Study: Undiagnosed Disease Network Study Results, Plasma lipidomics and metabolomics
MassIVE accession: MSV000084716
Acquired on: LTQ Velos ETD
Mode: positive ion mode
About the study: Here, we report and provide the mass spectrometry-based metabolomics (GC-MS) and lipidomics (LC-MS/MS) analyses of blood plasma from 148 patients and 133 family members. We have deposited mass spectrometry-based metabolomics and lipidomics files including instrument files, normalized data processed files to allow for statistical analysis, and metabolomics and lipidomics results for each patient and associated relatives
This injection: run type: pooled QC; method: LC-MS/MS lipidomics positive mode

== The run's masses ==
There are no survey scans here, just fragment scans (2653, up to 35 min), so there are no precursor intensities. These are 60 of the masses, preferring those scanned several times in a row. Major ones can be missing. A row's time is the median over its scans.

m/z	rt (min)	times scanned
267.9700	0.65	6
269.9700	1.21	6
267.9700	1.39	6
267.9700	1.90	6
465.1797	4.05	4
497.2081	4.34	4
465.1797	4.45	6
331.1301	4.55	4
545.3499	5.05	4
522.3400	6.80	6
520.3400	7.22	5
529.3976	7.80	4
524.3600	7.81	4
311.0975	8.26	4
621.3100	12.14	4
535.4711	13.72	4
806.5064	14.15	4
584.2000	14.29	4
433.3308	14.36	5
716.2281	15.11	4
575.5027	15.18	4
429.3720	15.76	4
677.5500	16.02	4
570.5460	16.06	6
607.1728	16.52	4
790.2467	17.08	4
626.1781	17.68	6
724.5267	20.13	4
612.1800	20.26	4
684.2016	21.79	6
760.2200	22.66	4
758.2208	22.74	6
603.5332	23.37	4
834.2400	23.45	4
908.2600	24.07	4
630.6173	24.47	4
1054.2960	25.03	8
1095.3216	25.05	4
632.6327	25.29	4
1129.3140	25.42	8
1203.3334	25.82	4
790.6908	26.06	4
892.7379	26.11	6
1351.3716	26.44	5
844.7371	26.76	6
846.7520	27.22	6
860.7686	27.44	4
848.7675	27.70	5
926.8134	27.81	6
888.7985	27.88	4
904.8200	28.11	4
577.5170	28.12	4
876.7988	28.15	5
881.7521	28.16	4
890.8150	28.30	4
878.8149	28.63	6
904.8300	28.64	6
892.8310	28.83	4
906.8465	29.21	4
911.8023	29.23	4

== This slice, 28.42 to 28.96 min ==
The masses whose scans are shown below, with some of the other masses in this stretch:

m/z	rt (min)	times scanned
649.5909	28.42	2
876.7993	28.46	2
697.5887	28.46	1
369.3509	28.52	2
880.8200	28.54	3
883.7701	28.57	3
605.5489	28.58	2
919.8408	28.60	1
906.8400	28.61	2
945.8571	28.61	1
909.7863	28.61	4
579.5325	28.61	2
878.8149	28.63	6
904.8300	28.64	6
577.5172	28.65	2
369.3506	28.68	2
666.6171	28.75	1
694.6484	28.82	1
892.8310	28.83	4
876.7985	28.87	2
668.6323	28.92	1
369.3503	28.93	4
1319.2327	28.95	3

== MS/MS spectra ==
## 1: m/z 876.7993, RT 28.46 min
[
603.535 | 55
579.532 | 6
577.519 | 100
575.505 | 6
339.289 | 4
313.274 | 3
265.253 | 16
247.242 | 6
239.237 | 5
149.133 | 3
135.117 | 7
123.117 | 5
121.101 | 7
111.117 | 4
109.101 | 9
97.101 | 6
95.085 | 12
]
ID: Assigned ions: 603.535 C39H71O4+, 577.519 C37H69O4+, 265.253 C18H33O+. Level 3: TG 52:2 | C55H102O6 | [M+NH4]+.

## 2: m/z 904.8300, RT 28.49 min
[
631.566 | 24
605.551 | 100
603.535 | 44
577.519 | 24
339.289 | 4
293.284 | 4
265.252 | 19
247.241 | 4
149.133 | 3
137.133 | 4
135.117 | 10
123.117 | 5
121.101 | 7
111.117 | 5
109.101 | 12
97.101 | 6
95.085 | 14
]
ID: Fragments: 631.566 C41H75O4+, 605.551 C39H73O4+, 603.535 C39H71O4+, 577.519 C37H69O4+, 265.252 C18H33O+, 95.085 C7H11+. Level 3: TG 54:2 | C57H106O6 | [M+NH4]+. Only the total of carbons and double bonds is known.

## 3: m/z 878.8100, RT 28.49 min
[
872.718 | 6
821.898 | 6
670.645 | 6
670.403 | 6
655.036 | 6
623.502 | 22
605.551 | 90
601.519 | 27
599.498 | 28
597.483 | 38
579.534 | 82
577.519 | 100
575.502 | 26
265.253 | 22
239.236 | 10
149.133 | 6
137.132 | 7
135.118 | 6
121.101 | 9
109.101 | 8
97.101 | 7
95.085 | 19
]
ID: Peaks explained: 605.551 C39H73O4+, 579.534 C37H71O4+, 577.519 C37H69O4+. C55H108NO6+; most likely C55H104O6 as [M+NH4]+. No structure assigned.

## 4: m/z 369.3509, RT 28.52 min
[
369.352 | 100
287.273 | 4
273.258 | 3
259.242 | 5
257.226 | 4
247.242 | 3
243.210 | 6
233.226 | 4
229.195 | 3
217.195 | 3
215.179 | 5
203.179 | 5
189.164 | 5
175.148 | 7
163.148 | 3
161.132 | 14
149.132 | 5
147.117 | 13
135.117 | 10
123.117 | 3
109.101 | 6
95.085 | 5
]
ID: Fragments: 161.132 C12H17+, 147.117 C11H15+, 135.117 C10H15+. Ion formula C27H45+; adduct and structure open. Likely class: Steroids and steroid derivatives.

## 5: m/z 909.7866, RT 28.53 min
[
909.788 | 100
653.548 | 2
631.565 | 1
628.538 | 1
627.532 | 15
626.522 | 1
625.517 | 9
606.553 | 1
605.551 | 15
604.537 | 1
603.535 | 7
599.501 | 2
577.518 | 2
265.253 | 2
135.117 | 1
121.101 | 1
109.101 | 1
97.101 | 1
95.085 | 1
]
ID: Elutes with scan 2, and together they fit one molecule, C57H106O6, as [M+NH4]+ there and [M+Na]+ here. The ion is then C57H106NaO6+.

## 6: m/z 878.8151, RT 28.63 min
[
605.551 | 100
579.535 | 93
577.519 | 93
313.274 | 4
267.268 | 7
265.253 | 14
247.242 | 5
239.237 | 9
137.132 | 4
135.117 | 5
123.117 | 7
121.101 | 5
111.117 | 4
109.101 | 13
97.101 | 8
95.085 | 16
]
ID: Assigned product ions: 605.551 C39H73O4+, 579.535 C37H71O4+, 577.519 C37H69O4+, 265.253 C18H33O+, 109.101 C8H13+, 95.085 C7H11+. Level 3: TG 52:1 | C55H104O6 | [M+NH4]+.

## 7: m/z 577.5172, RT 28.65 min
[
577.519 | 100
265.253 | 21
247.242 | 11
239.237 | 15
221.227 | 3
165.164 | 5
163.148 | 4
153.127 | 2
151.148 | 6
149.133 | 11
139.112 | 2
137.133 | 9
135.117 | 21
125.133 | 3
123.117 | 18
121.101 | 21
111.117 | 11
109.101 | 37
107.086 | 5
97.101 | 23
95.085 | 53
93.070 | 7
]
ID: Assigned product ions: 109.101 C8H13+, 97.101 C7H13+, 95.085 C7H11+. Ion formula C37H69O4+; adduct and structure open.

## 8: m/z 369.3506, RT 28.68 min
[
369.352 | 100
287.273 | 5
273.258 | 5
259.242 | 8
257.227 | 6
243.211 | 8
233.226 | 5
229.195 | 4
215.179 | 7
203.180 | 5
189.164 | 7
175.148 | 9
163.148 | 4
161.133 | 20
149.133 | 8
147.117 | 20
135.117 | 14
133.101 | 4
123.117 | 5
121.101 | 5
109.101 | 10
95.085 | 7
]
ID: Assigned ions: 161.133 C12H17+, 147.117 C11H15+, 135.117 C10H15+, 109.101 C8H13+. Ion formula C27H45+; adduct and structure open.

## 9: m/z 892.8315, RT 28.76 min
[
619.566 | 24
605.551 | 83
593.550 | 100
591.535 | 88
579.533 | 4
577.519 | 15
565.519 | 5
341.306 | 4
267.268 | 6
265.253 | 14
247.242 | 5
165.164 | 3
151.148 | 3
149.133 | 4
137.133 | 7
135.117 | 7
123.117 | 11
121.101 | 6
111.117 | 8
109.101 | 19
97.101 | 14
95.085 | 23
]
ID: Assigned product ions: 619.566 C40H75O4+, 605.551 C39H73O4+, 593.550 C38H73O4+, 591.535 C38H71O4+, 109.101 C8H13+, 95.085 C7H11+. triacylglycerol; TG 53:1; C56H106O6; [M+NH4]+. Sum composition; the individual chains are not resolved.

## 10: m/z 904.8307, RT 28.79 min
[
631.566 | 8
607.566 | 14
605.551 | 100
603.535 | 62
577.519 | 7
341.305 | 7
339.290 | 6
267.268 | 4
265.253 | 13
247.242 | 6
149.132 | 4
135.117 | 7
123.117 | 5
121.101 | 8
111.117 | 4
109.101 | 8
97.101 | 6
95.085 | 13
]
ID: [M+NH4]+ of TG 54:2, C57H106O6 (rule-based lipid annotation).

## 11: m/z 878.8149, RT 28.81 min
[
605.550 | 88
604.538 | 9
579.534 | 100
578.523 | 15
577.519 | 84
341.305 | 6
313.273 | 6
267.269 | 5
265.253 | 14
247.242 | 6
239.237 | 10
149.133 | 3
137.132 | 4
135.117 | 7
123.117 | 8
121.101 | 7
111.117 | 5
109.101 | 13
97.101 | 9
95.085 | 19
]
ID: Peaks explained: 605.550 C39H73O4+, 579.534 C37H71O4+, 577.519 C37H69O4+, 265.253 C18H33O+, 109.101 C8H13+, 95.085 C7H11+. Lipid: TG 52:1 (C55H104O6, [M+NH4]+). Only the total of carbons and double bonds is known.

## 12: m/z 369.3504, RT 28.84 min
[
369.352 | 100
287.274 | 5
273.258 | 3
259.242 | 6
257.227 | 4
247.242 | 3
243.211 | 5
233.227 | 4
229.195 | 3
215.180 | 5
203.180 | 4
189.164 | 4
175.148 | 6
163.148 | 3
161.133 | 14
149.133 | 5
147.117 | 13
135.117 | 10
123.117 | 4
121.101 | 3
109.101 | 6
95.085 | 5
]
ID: Peaks explained: 175.148 C13H19+, 161.133 C12H17+, 147.117 C11H15+, 135.117 C10H15+. Ion formula C27H45+; adduct and structure open. Likely class: Steroids and steroid derivatives.

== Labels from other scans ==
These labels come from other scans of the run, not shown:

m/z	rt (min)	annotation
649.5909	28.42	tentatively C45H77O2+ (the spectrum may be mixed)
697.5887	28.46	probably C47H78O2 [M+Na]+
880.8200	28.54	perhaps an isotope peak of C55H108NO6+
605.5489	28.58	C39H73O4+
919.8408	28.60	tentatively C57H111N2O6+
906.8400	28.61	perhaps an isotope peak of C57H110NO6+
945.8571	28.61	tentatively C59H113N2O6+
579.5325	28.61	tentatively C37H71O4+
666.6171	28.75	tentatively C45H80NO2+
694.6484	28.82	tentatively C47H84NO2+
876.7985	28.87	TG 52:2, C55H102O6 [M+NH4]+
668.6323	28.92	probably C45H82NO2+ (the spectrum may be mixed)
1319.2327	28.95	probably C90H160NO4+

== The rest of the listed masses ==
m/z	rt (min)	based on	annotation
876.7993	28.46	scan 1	TG 52:2, C55H102O6 [M+NH4]+
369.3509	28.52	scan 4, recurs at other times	C27H45+ (perhaps background, or a peak's tail)
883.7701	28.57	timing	probably [M+Na]+ of the molecule that gives 878.8149 (TG 52:1)
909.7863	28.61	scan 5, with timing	probably [M+Na]+ of the molecule that gives 904.8300 (TG 54:2)
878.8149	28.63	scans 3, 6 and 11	TG 52:1, C55H104O6 [M+NH4]+
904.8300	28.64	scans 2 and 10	TG 54:2, C57H106O6 [M+NH4]+
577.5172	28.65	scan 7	C37H69O4+
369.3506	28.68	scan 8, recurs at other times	C27H45+ (perhaps background, or a peak's tail)
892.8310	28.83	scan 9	TG 53:1, C56H106O6 [M+NH4]+
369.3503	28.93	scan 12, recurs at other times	C27H45+ (perhaps background, or a peak's tail)

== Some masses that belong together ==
- At 28.63 min, 2 masses probably come from one molecule, TG 52:1 (C55H104O6): 878.8149 [M+NH4]+ and 883.7701 [M+Na]+.
- At 28.64 min, 2 masses probably come from one molecule, TG 54:2 (C57H106O6): 904.8300 [M+NH4]+ and 909.7863 [M+Na]+.